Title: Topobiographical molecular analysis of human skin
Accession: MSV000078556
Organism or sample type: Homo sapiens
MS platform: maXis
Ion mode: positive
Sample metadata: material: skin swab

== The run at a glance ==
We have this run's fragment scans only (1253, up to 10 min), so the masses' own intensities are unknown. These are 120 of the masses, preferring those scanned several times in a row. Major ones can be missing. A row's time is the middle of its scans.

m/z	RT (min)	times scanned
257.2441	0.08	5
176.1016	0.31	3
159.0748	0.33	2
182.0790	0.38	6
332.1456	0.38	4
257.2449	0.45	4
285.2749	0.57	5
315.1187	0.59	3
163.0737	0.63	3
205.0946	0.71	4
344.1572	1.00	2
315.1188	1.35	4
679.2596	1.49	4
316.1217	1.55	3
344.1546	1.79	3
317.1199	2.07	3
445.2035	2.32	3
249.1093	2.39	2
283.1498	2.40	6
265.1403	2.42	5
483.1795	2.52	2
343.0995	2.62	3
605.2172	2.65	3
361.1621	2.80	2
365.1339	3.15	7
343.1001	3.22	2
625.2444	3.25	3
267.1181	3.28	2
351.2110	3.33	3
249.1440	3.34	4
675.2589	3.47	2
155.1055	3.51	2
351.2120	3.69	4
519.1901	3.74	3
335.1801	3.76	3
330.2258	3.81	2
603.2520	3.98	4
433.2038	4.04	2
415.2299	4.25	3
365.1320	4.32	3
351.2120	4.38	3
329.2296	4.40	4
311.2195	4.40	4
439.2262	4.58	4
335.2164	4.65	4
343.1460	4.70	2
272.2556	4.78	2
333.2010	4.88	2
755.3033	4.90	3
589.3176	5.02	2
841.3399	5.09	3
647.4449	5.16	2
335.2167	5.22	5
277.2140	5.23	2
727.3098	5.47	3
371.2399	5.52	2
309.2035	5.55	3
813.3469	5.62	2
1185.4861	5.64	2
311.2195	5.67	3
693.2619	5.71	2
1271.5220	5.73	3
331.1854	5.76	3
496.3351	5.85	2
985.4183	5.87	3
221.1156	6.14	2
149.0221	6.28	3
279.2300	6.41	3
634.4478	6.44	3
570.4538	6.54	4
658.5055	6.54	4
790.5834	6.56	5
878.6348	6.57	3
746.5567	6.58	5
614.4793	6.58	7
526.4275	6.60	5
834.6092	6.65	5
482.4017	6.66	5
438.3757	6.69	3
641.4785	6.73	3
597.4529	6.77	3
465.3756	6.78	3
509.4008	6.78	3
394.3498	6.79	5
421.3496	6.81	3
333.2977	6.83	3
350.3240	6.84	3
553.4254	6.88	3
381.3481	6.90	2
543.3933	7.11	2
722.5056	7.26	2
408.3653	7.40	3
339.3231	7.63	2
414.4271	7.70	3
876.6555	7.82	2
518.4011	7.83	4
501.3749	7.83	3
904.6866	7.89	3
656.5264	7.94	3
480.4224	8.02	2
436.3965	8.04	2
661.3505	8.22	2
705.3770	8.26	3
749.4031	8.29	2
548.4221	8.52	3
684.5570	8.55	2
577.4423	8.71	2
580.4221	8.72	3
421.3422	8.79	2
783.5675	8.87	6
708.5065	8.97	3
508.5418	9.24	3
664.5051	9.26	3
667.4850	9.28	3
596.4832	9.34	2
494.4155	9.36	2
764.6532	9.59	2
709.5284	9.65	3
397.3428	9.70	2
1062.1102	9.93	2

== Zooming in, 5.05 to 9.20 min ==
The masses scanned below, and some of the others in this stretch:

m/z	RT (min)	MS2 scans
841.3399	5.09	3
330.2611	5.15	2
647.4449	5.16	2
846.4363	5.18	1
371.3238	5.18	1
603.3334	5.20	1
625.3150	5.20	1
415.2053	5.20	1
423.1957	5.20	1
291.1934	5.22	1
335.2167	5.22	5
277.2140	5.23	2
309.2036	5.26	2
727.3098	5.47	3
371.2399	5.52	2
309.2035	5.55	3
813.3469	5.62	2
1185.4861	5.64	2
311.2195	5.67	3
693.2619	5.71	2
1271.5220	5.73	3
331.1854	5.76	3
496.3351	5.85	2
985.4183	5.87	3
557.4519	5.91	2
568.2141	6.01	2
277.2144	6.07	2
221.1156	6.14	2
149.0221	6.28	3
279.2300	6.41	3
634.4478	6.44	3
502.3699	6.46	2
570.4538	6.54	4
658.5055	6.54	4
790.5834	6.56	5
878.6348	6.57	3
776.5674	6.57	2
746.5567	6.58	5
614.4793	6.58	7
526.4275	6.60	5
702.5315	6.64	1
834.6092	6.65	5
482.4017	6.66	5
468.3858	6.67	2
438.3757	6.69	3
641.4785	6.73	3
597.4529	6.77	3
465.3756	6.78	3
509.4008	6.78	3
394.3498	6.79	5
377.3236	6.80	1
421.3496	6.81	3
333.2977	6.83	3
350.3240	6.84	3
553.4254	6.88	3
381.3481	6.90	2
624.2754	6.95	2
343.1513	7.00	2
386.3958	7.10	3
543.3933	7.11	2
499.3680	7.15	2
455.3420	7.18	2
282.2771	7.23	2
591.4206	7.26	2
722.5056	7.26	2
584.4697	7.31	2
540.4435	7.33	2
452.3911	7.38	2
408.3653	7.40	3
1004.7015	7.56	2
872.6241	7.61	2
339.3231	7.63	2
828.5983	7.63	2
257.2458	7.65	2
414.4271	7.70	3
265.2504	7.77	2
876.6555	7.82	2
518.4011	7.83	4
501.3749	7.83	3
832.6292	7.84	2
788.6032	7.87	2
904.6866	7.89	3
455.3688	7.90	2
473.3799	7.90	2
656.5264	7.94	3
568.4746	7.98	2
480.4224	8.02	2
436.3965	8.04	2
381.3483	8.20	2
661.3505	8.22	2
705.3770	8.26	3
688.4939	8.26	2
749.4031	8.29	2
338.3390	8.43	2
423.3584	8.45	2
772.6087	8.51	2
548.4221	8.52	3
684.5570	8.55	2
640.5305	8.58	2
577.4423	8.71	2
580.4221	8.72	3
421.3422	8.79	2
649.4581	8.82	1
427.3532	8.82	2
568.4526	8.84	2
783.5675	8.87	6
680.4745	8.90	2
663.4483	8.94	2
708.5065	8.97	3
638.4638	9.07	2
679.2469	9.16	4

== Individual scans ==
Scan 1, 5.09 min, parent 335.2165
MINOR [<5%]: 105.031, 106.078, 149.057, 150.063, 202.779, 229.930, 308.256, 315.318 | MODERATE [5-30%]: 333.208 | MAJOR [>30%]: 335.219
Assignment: Best ion formula, uncertain: C18H32NaO4+. This ion alone may not settle the call.

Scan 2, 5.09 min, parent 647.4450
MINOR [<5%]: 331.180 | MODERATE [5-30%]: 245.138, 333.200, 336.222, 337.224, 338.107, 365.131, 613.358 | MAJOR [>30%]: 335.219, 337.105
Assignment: Best ion formula, uncertain: C36H64NaO8+. This scan alone may not settle the call. (p = 0.80).
Annotated peaks:
- m/z 245.138 C12H21O5+

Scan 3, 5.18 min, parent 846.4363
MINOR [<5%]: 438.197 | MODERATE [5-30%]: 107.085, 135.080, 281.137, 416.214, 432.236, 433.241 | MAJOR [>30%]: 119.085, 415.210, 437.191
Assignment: Best ion formula, uncertain: C48H64NO12+. This ion alone may not settle the call. (p = 0.72).
Annotated peaks:
- m/z 107.085 C8H11+
- m/z 119.085 C9H11+
- m/z 135.080 C9H11O+
- m/z 281.137 C15H21O5+

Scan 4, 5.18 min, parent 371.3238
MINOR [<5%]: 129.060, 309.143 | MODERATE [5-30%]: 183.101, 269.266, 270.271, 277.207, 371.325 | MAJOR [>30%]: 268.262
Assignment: Best ion formula, uncertain: C21H43N2O3+. This scan alone may not settle the call. (p = 0.84).
Annotated peaks:
- m/z 183.101 C10H15O3+
- m/z 268.262 C17H34NO+
- m/z 371.325 precursor

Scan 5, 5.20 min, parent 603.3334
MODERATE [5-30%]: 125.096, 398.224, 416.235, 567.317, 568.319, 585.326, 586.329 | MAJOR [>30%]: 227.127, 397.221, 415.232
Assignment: Best ion formula, uncertain: C30H51O12+.
Annotated peaks:
- m/z 125.096 C8H13O+
- m/z 227.127 C12H19O4+
- m/z 397.221 C21H33O7+
- m/z 415.232 C21H35O8+
- m/z 567.317 C30H47O10+ loss of 2 H2O
- m/z 585.326 C30H49O11+ loss of H2O

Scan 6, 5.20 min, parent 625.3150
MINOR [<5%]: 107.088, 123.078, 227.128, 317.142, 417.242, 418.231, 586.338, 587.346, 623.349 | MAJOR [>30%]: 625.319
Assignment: Best ion formula, uncertain: C30H50NaO12+.
Annotated peaks:
- m/z 227.128 C12H19O4+
- m/z 317.142 C11H25O10+
- m/z 625.319 precursor

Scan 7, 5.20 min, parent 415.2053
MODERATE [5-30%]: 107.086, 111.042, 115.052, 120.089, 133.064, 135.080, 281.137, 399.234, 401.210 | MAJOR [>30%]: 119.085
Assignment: Best ion formula, uncertain: C22H32NaO6+. (p = 0.68).
Annotated peaks:
- m/z 107.086 C8H11+
- m/z 119.085 C9H11+
- m/z 133.064 C9H9O+
- m/z 135.080 C9H11O+
Structure candidates for C22H32O6 [M+Na]+, most likely first:
- CC(=O)OCC(=CC(=O)O)CCC1C(C=O)=CC(O)C2C(C)(C)CCCC12C, p=0.15
- other, p=0.85

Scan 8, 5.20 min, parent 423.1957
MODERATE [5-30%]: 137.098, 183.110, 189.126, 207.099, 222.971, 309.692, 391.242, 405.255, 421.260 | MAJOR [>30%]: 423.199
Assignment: Best ion formula, uncertain: C20H32NaO8+. This ion alone may not settle the call.

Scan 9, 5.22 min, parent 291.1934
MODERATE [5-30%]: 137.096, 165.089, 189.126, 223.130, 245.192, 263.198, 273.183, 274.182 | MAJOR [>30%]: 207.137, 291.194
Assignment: Best ion formula, uncertain: C18H27O3+. (p = 0.68).
Annotated peaks:
- m/z 137.096 C9H13O+
- m/z 165.089 C10H13O2+
- m/z 189.126 C13H17O+
- m/z 207.137 C13H19O2+ loss of C5H8O
- m/z 223.130 C13H19O3+ loss of C5H8
- m/z 263.198 C17H27O2+ loss of CO
- m/z 273.183 C18H25O2+ loss of H2O
- m/z 291.194 precursor

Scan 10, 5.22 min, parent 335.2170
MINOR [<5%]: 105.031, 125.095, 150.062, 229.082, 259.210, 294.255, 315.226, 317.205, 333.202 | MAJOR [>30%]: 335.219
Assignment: Best ion formula, uncertain: C18H32NaO4+. This ion alone may not settle the call.

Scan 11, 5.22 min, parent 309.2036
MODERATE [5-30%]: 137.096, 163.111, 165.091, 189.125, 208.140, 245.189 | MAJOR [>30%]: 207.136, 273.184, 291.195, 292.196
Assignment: Best ion formula, uncertain: C18H29O4+. (p = 0.83).
Annotated peaks:
- m/z 137.096 C9H13O+
- m/z 163.111 C11H15O+
- m/z 165.091 C10H13O2+
- m/z 189.125 C13H17O+
- m/z 207.136 C13H19O2+
- m/z 245.189 C17H25O+ loss of CH2O2 + H2O
- m/z 273.184 C18H25O2+ loss of 2 H2O
- m/z 291.195 C18H27O3+ loss of H2O

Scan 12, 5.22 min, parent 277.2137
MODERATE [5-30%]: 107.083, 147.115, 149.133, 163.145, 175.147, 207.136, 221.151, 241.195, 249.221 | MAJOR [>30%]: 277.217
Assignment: Best ion formula, uncertain: C18H29O2+.

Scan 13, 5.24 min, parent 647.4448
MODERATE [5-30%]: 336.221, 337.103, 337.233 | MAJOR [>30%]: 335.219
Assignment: The ion is C36H64NaO8+. This scan alone may not settle the call. (p = 0.91)

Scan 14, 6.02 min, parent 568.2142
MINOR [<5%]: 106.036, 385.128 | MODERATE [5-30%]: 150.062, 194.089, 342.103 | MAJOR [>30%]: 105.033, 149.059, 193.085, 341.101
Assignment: Ion C30H34NO10+, likely [M+NH4]+ of C30H30O10; structure open. (p = 0.98). Class: Benzene and substituted derivatives.
Annotated peaks:
- m/z 105.033 C7H5O+
- m/z 149.059 C9H9O2+
- m/z 193.085 C11H13O3+
- m/z 341.101 C19H17O6+
- m/z 385.128 C21H21O7+
Structure candidates for C30H30O10 [M+NH4]+, most likely first:
- O=C(OCCOCCOC(=O)c1ccccc1C(=O)OCCOCCOC(=O)c1ccccc1)c1ccccc1 (in silico), p=0.15
- O=C(OCCOCCOC(=O)c1ccc(C(=O)OCCOCCOC(=O)c2ccccc2)cc1)c1ccccc1 (in silico), p=0.06
- other, p=0.79

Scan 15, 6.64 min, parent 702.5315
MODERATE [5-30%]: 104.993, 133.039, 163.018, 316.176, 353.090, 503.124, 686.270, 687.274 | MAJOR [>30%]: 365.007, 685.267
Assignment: Best ion formula, uncertain: C35H76NO12+. This scan alone may not settle the call.

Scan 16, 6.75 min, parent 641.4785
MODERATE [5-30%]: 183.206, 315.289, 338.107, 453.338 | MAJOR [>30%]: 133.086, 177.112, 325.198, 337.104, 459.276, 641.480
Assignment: Ion C33H69O11+, likely [M+H]+ of C33H68O11; structure open. (p = 0.90). Class: Organooxygen compounds.
Annotated peaks:
- m/z 133.086 C6H13O3+
- m/z 177.112 C8H17O4+
- m/z 315.289 C19H39O3+
- m/z 325.198 C18H29O5+
- m/z 453.338 C23H49O8+
- m/z 459.276 C20H43O11+
- m/z 641.480 precursor
Structure candidates for C33H68O11 [M+H]+, most likely first:
- C13-Alcohol-10-ethoxylate, CCCCCCCCCCCCCOCCOCCOCCOCCOCCOCCOCCOCCOCCOCCO, p=0.23
- CC(C)CCCCCCCCCCOCCOCCOCCOCCOCCOCCOCCOCCOCCOCCO, p=0.07
- other, p=0.70

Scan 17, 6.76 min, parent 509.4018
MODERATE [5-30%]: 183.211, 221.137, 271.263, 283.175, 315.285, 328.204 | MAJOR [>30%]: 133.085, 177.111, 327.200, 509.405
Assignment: Ion C27H57O8+, likely [M+H]+ of C27H56O8; structure open. This scan alone may not settle the call. (p = 0.79).
Annotated peaks:
- m/z 183.211 C13H27+
- m/z 271.263 C17H35O2+
- m/z 283.175 C12H27O7+
- m/z 315.285 C19H39O3+
- m/z 327.200 C14H31O8+
- m/z 509.405 precursor
Structure candidates for C27H56O8 [M+H]+, most likely first:
- CCCCCCCCCCCCCOCCOCCOCCOCCOCCOCCOCCO, p=0.20
- CC(C)CCCCCCCCCCOCCOCCOCCOCCOCCOCCOCCO, p=0.08
- other, p=0.72

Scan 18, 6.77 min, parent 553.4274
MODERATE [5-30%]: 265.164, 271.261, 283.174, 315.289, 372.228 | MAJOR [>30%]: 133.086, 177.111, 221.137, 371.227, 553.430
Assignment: Best ion formula, uncertain: C29H61O9+. This scan alone may not settle the call. (p = 0.76).
Annotated peaks:
- m/z 133.086 C6H13O3+
- m/z 177.111 C8H17O4+
- m/z 221.137 C10H21O5+
- m/z 265.164 C12H25O6+
- m/z 271.261 C17H35O2+
- m/z 283.174 C12H27O7+
- m/z 315.289 C19H39O3+
- m/z 371.227 C16H35O9+
- m/z 553.430 precursor

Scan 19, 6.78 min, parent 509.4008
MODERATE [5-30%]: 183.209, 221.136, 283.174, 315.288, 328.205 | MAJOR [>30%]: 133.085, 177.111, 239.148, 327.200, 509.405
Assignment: Ion C27H57O8+, likely [M+H]+ of C27H56O8; structure open. This scan alone may not settle the call. (p = 0.79).
Annotated peaks:
- m/z 183.209 C13H27+
- m/z 239.148 C10H23O6+
- m/z 283.174 C12H27O7+
- m/z 315.288 C19H39O3+
- m/z 327.200 C14H31O8+
- m/z 509.405 precursor
Structure candidates for C27H56O8 [M+H]+, most likely first:
- CCCCCCCCCCCCCOCCOCCOCCOCCOCCOCCOCCO, p=0.20
- CC(C)CCCCCCCCCCOCCOCCOCCOCCOCCOCCOCCO, p=0.08
- other, p=0.72

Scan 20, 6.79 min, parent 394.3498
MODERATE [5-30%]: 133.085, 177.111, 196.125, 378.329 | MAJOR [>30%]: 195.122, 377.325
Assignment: Tentatively 2-[2-[2-(2-tridecan-7-yloxyethoxy)ethoxy]ethoxy]ethanol, CCCCCCC(CCCCCC)OCCOCCOCCOCCO or a related isomer (C21H44O5, [M+NH4]+). (p = 0.51). Class: Organooxygen compounds. This scan alone may not settle the call.
Annotated peaks:
- m/z 195.122 C8H19O5+
- m/z 377.325 C21H45O5+ loss of NH3

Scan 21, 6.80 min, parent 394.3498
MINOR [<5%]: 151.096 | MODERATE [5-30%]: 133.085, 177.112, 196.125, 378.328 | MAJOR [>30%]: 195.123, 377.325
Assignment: Best ion formula, uncertain: C21H48NO5+. (p = 0.85). Class: Organooxygen compounds.
Annotated peaks:
- m/z 151.096 C6H15O4+
- m/z 195.123 C8H19O5+
- m/z 377.325 C21H45O5+ loss of NH3
Structure candidates for C21H44O5 [M+NH4]+, most likely first:
- 2-[2-[2-(2-tridecoxyethoxy)ethoxy]ethoxy]ethanol, CCCCCCCCCCCCCOCCOCCOCCOCCO, p=0.11
- other, p=0.89

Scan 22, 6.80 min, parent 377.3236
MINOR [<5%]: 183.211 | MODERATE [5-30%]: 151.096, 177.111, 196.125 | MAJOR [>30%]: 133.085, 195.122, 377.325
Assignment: Appears at about the same time as scan 20, and together they fit one molecule, C21H44O5, as [M+NH4]+ there and [M+H]+ here. From this scan alone: Tentatively 2-[2-[2-(2-tridecoxyethoxy)ethoxy]ethoxy]ethanol, CCCCCCCCCCCCCOCCOCCOCCOCCO or a related isomer (C21H44O5, [M+H]+). (p = 0.54). Class: Organooxygen compounds.
Annotated peaks:
- m/z 151.096 C6H15O4+
- m/z 183.211 C13H27+
- m/z 195.122 C8H19O5+
- m/z 377.325 precursor

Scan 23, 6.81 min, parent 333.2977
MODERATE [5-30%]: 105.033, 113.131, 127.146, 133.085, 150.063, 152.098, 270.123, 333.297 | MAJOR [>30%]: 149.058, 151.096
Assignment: Best ion formula, uncertain: C19H41O4+. This scan alone may not settle the call. (p = 0.64).
Annotated peaks:
- m/z 113.131 C8H17+
- m/z 127.146 C9H19+
- m/z 151.096 C6H15O4+
- m/z 333.297 precursor
Structure candidates for C19H40O4 [M+H]+, most likely first:
- 2-[2-(2-tridecoxyethoxy)ethoxy]ethanol, CCCCCCCCCCCCCOCCOCCOCCO, p=0.23
- 2-[2-[2-(11-methyldodecoxy)ethoxy]ethoxy]ethanol, CC(C)CCCCCCCCCCOCCOCCOCCO, p=0.04
- other, p=0.73

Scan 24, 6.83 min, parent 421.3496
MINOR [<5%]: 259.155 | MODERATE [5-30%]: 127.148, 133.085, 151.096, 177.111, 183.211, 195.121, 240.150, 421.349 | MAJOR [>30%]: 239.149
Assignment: Ion C23H49O6+, likely [M+H]+ of C23H48O6; structure open. (p = 0.85). Class: Organooxygen compounds.
Annotated peaks:
- m/z 127.148 C9H19+
- m/z 151.096 C6H15O4+
- m/z 183.211 C13H27+
- m/z 195.121 C8H19O5+
- m/z 239.149 C10H23O6+
- m/z 421.349 precursor
Structure candidates for C23H48O6 [M+H]+, most likely first:
- CCCCCCCCCCCC(C)OCCOCCOCCOCCOCCO (in silico), p=0.08
- 2-[2-[2-[2-(2-tridecoxyethoxy)ethoxy]ethoxy]ethoxy]ethanol, CCCCCCCCCCCCCOCCOCCOCCOCCOCCO, p=0.07
- CCCCCCCCCC(CCC)OCCOCCOCCOCCOCCO, p=0.04
- other, p=0.81

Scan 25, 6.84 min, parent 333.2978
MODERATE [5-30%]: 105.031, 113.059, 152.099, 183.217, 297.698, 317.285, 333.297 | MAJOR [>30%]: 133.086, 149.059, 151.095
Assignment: Ion C19H41O4+, likely [M+H]+ of C19H40O4; structure open.

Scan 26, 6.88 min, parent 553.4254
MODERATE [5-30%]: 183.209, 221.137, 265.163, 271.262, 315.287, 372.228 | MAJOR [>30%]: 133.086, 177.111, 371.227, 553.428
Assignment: Best ion formula, uncertain: C29H61O9+. (p = 0.69).
Annotated peaks:
- m/z 133.086 C6H13O3+
- m/z 177.111 C8H17O4+
- m/z 183.209 C13H27+
- m/z 221.137 C10H21O5+
- m/z 265.163 C12H25O6+
- m/z 271.262 C17H35O2+
- m/z 315.287 C19H39O3+
- m/z 371.227 C16H35O9+
- m/z 553.428 precursor
Structure candidates for C29H60O9 [M+H]+, most likely first:
- CCCCCCCCCCCC(C)OCCOCCOCCOCCOCCOCCOCCOCCO, p=0.21
- other, p=0.79

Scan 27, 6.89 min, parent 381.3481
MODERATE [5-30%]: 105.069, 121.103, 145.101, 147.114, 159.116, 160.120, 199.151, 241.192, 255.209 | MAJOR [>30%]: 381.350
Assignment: Best ion formula, uncertain: C28H45+. This scan alone may not settle the call. (p = 0.75).
Annotated peaks:
- m/z 105.069 C8H9+
- m/z 145.101 C11H13+
- m/z 147.114 C11H15+
- m/z 159.116 C12H15+
- m/z 241.192 C18H25+
- m/z 255.209 C19H27+
- m/z 381.350 precursor

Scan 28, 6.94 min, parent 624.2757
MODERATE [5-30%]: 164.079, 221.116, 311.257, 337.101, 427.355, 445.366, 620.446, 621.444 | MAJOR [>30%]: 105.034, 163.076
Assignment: Ion C34H42NO10+, likely [M+NH4]+ of C34H38O10; structure open. (p = 0.91). Class: Benzene and substituted derivatives. This scan alone may not settle the call.
Annotated peaks:
- m/z 105.034 C7H5O+
- m/z 163.076 C10H11O2+
- m/z 221.116 C13H17O3+

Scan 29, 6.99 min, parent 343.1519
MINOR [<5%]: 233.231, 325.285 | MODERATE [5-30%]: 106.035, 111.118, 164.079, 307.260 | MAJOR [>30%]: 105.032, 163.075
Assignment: Tentatively Di(propylene glycol) dibenzoate, CC(COCC(C)OC(=O)c1ccccc1)OC(=O)c1ccccc1 or a related isomer (C20H22O5, [M+H]+). This scan alone may not settle the call. (p = 0.51).
Annotated peaks:
- m/z 105.032 C7H5O+
- m/z 163.075 C10H11O2+
Structure candidates for C20H22O5 [M+H]+, most likely first:
- Di(propylene glycol) dibenzoate, CC(COCC(C)OC(=O)c1ccccc1)OC(=O)c1ccccc1, p=0.33
- 2-(2-benzoyloxypropoxy)propyl benzoate, CC(COC(=O)c1ccccc1)OCC(C)OC(=O)c1ccccc1, p=0.19
- 3-(3-benzoyloxypropoxy)propyl benzoate, O=C(OCCCOCCCOC(=O)c1ccccc1)c1ccccc1, p=0.10
- 3-(2-benzoyloxypropoxy)propyl benzoate, CC(COCCCOC(=O)c1ccccc1)OC(=O)c1ccccc1, p=0.03
- other, p=0.35

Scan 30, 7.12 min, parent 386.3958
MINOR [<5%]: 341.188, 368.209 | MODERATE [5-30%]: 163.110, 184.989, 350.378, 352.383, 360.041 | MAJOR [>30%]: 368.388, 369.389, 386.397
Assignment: Best ion formula, uncertain: C24H52NO2+. This scan alone may not settle the call. (p = 0.79).
Annotated peaks:
- m/z 350.378 C24H48N+ loss of 2 H2O
- m/z 368.388 C24H50NO+ loss of H2O
- m/z 386.397 precursor

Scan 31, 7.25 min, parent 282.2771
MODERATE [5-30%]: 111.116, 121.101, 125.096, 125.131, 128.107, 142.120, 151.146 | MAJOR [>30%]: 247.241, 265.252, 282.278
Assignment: Probably FA 18:1 amide, C18H35NO, as [M+H]+. (p = 0.75).
Annotated peaks:
- m/z 111.116 C8H15+
- m/z 121.101 C9H13+
- m/z 125.096 C8H13O+
- m/z 125.131 C9H17+
- m/z 128.107 C7H14NO+
- m/z 142.120 C8H16NO+
- m/z 151.146 C11H19+
- m/z 247.241 C18H31+ loss of H2O + NH3
- m/z 265.252 C18H33O+ loss of NH3
- m/z 282.278 precursor

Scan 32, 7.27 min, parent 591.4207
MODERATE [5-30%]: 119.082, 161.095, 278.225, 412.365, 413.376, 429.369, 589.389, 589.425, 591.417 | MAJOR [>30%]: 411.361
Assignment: Best ion formula, uncertain: C35H59O7+. This scan alone may not settle the call. (p = 0.77).
Annotated peaks:
- m/z 161.095 C11H13O+
- m/z 411.361 C29H47O+
- m/z 413.376 C29H49O+
- m/z 429.369 C29H49O2+
- m/z 591.417 precursor

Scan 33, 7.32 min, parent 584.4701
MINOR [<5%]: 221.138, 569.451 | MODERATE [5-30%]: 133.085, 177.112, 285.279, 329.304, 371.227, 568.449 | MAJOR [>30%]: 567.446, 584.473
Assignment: Tentatively CCCCCCCCCCCCCCOCCOCCOCCOCCOCCOCCOCCOCCO or a related isomer (C30H62O9, [M+NH4]+). (p = 0.52). Class: Organooxygen compounds.
Annotated peaks:
- m/z 133.085 C6H13O3+
- m/z 177.112 C8H17O4+
- m/z 221.138 C10H21O5+
- m/z 285.279 C18H37O2+
- m/z 371.227 C16H35O9+
- m/z 567.446 C30H63O9+ loss of NH3
- m/z 584.473 precursor

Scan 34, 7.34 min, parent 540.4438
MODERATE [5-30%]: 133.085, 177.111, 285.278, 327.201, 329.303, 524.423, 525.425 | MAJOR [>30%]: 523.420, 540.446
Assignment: Tentatively CCCCCCCCCCCCCCOCCOCCOCCOCCOCCOCCOCCO or a related isomer (C28H58O8, [M+NH4]+). (p = 0.66). Class: Organooxygen compounds.
Annotated peaks:
- m/z 285.278 C18H37O2+
- m/z 327.201 C14H31O8+
- m/z 523.420 C28H59O8+ loss of NH3
- m/z 540.446 precursor

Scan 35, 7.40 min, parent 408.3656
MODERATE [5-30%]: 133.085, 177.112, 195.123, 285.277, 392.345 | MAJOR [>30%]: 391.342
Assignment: Tentatively 2-[2-[2-(2-tetradecoxyethoxy)ethoxy]ethoxy]ethanol, CCCCCCCCCCCCCCOCCOCCOCCOCCO or a related isomer (C22H46O5, [M+NH4]+). (p = 0.62). Class: Organooxygen compounds.
Annotated peaks:
- m/z 195.123 C8H19O5+
- m/z 391.342 C22H47O5+ loss of NH3

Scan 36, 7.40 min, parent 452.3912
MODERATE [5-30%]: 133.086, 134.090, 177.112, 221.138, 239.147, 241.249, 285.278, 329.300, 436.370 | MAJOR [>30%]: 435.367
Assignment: Tentatively CCCCCCCCCCCCCCOCCOCCOCCOCCOCCO or a related isomer (C24H50O6, [M+NH4]+). (p = 0.50). Class: Organooxygen compounds.
Annotated peaks:
- m/z 239.147 C10H23O6+
- m/z 241.249 C16H33O+
- m/z 435.367 C24H51O6+ loss of NH3

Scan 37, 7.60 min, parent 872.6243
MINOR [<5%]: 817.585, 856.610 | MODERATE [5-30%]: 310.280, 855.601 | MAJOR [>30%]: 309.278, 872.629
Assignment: Best ion formula, uncertain: C44H90NO15+. (p = 0.50).
Annotated peaks:
- m/z 309.278 C20H37O2+
- m/z 817.585 C41H85O15+ loss of C3H5N
- m/z 855.601 C44H87O15+ loss of NH3
- m/z 872.629 precursor
Structure candidates for C44H86O15 [M+NH4]+, most likely first:
- CCCCCCCCC=CCCCCCCCC(=O)OCCOCCOCCOCCOCCOCCOCCOCCOCCOCCOCCOCCOCCO (in silico), p=0.22
- other, p=0.78

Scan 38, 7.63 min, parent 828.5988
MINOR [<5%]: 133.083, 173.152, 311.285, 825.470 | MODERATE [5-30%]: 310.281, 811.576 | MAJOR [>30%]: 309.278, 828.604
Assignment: Tentatively CCCCCCCCC=CCCCCCCCC(=O)OCCOCCOCCOCCOCCOCCOCCOCCOCCOCCOCCOCCO or a related isomer (C42H82O14, [M+NH4]+). (p = 0.53).
Annotated peaks:
- m/z 133.083 C6H13O3+
- m/z 173.152 C10H21O2+
- m/z 309.278 C20H37O2+
- m/z 811.576 C42H83O14+ loss of NH3
- m/z 828.604 precursor

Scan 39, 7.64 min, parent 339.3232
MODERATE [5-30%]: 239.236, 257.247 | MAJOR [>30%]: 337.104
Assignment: Best ion formula, uncertain: C22H43O2+. This scan alone may not settle the call. Much of the strong signal is not assigned to this ion.

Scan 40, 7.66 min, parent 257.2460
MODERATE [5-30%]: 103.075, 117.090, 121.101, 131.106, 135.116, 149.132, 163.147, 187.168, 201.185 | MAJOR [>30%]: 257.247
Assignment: Best ion formula, uncertain: C16H33O2+. (p = 0.80).
Annotated peaks:
- m/z 103.075 C5H11O2+
- m/z 117.090 C6H13O2+
- m/z 121.101 C9H13+
- m/z 131.106 C7H15O2+
- m/z 135.116 C10H15+
- m/z 187.168 C11H23O2+ loss of C5H10
- m/z 201.185 C12H25O2+ loss of C4H8
- m/z 257.247 precursor
Structure candidates for C16H32O2 [M+H]+, most likely first:
- Methyl pentadecanoate, CCCCCCCCCCCCCCC(=O)OC, p=0.09
- other, p=0.91

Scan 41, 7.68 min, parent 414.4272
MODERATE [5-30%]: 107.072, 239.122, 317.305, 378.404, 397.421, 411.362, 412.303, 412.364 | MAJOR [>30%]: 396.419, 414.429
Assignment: Best ion formula, uncertain: C26H56NO2+. This scan alone may not settle the call. (p = 0.71).
Annotated peaks:
- m/z 378.404 C26H52N+ loss of 2 H2O
- m/z 396.419 C26H54NO+ loss of H2O
- m/z 414.429 precursor

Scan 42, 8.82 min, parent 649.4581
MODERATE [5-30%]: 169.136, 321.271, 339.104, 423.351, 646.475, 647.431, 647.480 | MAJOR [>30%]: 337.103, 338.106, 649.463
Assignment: Best ion formula, uncertain: C40H66KO4+. This ion alone may not settle the call.

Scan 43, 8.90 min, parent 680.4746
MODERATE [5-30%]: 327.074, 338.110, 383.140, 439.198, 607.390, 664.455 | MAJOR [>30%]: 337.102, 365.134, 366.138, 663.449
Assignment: Best ion formula, uncertain: C42H67NO4P+. This scan alone may not settle the call.

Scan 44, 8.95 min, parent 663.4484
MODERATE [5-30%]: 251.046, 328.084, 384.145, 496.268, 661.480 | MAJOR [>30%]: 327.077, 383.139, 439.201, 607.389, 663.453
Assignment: [M+H]+ of C42H63O4P, probably Tris(2,4-di-tert-butylphenyl)phosphate, CC(C)(C)c1ccc(OP(=O)(Oc2ccc(C(C)(C)C)cc2C(C)(C)C)Oc2ccc(C(C)(C)C)cc2C(C)(C)C)c(C(C)(C)C)c1. (p = 0.72). Class: Organic phosphoric acids and derivatives.
Annotated peaks:
- m/z 383.139 C22H24O4P+
- m/z 439.201 C26H32O4P+
- m/z 607.389 C38H56O4P+ loss of C4H8
- m/z 663.453 precursor
Structure candidates for C42H63O4P [M+H]+, most likely first:
- Tris(2,4-di-tert-butylphenyl)phosphate, CC(C)(C)c1ccc(OP(=O)(Oc2ccc(C(C)(C)C)cc2C(C)(C)C)Oc2ccc(C(C)(C)C)cc2C(C)(C)C)c(C(C)(C)C)c1, p=0.72
- other, p=0.28

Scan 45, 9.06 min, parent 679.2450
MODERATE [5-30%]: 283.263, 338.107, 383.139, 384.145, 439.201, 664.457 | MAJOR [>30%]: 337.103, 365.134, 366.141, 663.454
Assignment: Best ion formula, uncertain: C35H35N8O5S+. (p = 0.58).
Structure candidates for C35H34N8O5S [M+H]+, most likely first:
- [C-]#[N+]C(=Cc1cc2c(s1)-c1ccc(N(C)CCOC(=O)NCc3ccc(COc4nc(N)nc5nc[nH]c45)cc3)cc1C2(C)C)C(=O)OC, p=0.21
- COC(=O)C(C#N)=Cc1cc2c(s1)-c1ccc(N(C)CCOC(=O)NCc3ccc(COc4nc(N)nc5nc[nH]c45)cc3)cc1C2(C)C, p=0.13
- other, p=0.66

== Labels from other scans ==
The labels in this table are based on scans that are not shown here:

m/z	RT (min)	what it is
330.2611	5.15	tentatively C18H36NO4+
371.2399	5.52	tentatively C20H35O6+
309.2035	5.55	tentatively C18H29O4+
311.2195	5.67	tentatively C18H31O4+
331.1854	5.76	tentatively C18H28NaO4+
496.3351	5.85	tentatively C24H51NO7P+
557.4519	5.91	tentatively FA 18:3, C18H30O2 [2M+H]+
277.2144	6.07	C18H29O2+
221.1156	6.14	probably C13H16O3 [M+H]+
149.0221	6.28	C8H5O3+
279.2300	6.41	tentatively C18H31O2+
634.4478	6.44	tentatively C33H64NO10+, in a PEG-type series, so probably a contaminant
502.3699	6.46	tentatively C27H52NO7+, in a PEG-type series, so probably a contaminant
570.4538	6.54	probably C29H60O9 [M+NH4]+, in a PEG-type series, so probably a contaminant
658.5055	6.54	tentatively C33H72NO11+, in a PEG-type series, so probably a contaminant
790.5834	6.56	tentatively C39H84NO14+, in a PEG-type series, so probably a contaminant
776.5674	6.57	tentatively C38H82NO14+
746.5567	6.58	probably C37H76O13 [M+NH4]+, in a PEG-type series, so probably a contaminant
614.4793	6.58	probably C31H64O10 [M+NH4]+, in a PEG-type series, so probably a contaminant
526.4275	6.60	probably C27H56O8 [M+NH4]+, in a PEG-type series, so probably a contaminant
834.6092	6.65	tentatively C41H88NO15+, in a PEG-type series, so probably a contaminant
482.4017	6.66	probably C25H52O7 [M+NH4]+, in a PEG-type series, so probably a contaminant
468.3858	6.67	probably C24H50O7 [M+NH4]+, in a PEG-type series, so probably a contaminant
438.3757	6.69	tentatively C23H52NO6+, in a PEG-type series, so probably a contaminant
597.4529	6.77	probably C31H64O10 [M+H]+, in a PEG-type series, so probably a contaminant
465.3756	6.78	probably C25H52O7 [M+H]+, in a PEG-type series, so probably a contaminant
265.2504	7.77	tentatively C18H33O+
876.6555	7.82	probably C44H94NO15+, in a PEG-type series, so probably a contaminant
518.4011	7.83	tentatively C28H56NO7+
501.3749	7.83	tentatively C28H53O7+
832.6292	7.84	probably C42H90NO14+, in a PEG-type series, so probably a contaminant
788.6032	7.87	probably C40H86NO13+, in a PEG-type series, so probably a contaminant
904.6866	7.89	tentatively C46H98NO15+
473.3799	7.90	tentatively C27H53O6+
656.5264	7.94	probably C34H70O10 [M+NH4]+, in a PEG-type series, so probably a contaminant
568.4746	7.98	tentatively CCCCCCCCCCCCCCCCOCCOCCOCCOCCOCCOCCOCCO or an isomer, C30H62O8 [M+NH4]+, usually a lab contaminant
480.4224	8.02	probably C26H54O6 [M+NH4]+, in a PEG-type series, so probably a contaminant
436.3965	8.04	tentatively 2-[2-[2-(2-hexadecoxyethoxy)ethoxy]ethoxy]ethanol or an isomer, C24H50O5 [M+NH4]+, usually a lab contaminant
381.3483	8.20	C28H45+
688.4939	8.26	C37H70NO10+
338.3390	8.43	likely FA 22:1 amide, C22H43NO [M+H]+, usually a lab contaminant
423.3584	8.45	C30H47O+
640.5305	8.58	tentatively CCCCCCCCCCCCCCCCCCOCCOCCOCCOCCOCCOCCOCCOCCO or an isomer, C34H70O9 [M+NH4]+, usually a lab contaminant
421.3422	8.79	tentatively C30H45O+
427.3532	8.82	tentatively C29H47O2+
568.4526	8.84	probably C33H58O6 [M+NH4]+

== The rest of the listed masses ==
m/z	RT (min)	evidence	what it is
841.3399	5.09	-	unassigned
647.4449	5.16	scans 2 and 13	tentatively C36H64NaO8+
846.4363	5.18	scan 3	tentatively C48H64NO12+
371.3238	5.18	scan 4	tentatively C21H43N2O3+
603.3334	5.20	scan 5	tentatively C30H51O12+
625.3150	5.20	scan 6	tentatively C30H50NaO12+
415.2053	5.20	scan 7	tentatively C22H32NaO6+
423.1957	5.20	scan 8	tentatively C20H32NaO8+
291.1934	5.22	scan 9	tentatively C18H27O3+
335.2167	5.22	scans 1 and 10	tentatively C18H32NaO4+
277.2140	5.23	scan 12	tentatively C18H29O2+
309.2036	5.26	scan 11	tentatively C18H29O4+
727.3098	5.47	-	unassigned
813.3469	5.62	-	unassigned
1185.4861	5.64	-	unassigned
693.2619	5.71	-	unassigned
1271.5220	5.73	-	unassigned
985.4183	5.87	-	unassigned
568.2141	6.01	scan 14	probably C30H30O10 [M+NH4]+
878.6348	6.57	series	probably a PEG-type polymer or detergent, in a series 44.026 Da apart in neutral mass
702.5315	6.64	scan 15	tentatively C35H76NO12+, in a PEG-type series, so probably a contaminant
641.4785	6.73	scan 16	probably C33H68O11 [M+H]+, in a PEG-type series, so probably a contaminant
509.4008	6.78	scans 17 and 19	probably C27H56O8 [M+H]+, in a PEG-type series, so probably a contaminant
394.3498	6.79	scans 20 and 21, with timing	tentatively 2-[2-[2-(2-tridecan-7-yloxyethoxy)ethoxy]ethoxy]ethanol or an isomer, C21H44O5 [M+NH4]+, usually a lab contaminant, though it may just be [M+NH4]+ of the molecule that gives 377.3236 (C21H44O5), usually a lab contaminant
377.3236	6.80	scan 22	tentatively 2-[2-[2-(2-tridecoxyethoxy)ethoxy]ethoxy]ethanol or an isomer, C21H44O5 [M+H]+, usually a lab contaminant
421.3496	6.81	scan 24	probably C23H48O6 [M+H]+, in a PEG-type series, so probably a contaminant
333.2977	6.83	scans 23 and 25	probably C19H40O4 [M+H]+, in a PEG-type series, so probably a contaminant
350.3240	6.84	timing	probably [M+NH4]+ of the molecule that gives 333.2977 (C19H40O4), in a PEG-type series, so probably a contaminant
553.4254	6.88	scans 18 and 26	tentatively C29H61O9+, in a PEG-type series, so probably a contaminant
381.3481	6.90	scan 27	tentatively C28H45+
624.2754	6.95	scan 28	probably C34H38O10 [M+NH4]+
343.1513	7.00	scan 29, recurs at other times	tentatively Di(propylene glycol) dibenzoate or an isomer, C20H22O5 [M+H]+, usually a lab contaminant (perhaps background, or a peak's tail)
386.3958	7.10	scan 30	tentatively C24H52NO2+
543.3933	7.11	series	probably a PEG-type polymer or detergent, in a series 44.026 Da apart in neutral mass
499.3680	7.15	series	probably a PEG-type polymer or detergent, in a series 44.026 Da apart in neutral mass
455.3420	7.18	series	probably a PEG-type polymer or detergent, in a series 44.026 Da apart in neutral mass
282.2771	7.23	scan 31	likely FA 18:1 amide, C18H35NO [M+H]+, usually a lab contaminant
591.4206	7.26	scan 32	tentatively C35H59O7+
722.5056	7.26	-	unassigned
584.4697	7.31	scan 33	tentatively CCCCCCCCCCCCCCOCCOCCOCCOCCOCCOCCOCCOCCO or an isomer, C30H62O9 [M+NH4]+, usually a lab contaminant
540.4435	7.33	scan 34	tentatively CCCCCCCCCCCCCCOCCOCCOCCOCCOCCOCCOCCO or an isomer, C28H58O8 [M+NH4]+, usually a lab contaminant
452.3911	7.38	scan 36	tentatively CCCCCCCCCCCCCCOCCOCCOCCOCCOCCO or an isomer, C24H50O6 [M+NH4]+, usually a lab contaminant
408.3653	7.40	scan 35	tentatively 2-[2-[2-(2-tetradecoxyethoxy)ethoxy]ethoxy]ethanol or an isomer, C22H46O5 [M+NH4]+, usually a lab contaminant
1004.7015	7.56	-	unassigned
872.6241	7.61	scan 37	tentatively C44H90NO15+
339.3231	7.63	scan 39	tentatively C22H43O2+ (the spectrum may be mixed)
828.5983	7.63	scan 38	tentatively CCCCCCCCC=CCCCCCCCC(=O)OCCOCCOCCOCCOCCOCCOCCOCCOCCOCCOCCOCCO or an isomer, C42H82O14 [M+NH4]+, usually a lab contaminant
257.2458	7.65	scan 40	tentatively C16H33O2+
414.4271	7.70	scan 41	tentatively C26H56NO2+
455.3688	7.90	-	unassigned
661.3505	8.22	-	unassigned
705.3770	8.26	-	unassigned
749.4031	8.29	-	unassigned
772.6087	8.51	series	probably a PEG-type polymer or detergent, in a series 44.026 Da apart in neutral mass
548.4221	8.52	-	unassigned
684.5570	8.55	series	probably a PEG-type polymer or detergent, in a series 44.026 Da apart in neutral mass
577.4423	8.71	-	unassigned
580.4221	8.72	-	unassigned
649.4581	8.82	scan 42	tentatively C40H66KO4+
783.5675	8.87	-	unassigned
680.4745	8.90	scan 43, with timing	probably [M+NH4]+ of the molecule that gives 663.4483 (likely Tris(2,4-di-tert-butylphenyl)phosphate), usually a lab contaminant
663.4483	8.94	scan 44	likely Tris(2,4-di-tert-butylphenyl)phosphate, C42H63O4P [M+H]+, usually a lab contaminant
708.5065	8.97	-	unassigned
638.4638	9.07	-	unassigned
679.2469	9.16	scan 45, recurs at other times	tentatively C35H35N8O5S+ (perhaps background, or a peak's tail)

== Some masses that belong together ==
- At 6.83 min, 2 masses probably come from one molecule, C19H40O4, in a PEG-type series, so probably a contaminant: 333.2977 [M+H]+ and 350.3240 [M+NH4]+.
- At 8.94 min, 2 masses probably come from one molecule, likely Tris(2,4-di-tert-butylphenyl)phosphate (C42H63O4P), usually a lab contaminant: 663.4483 [M+H]+ and 680.4745 [M+NH4]+.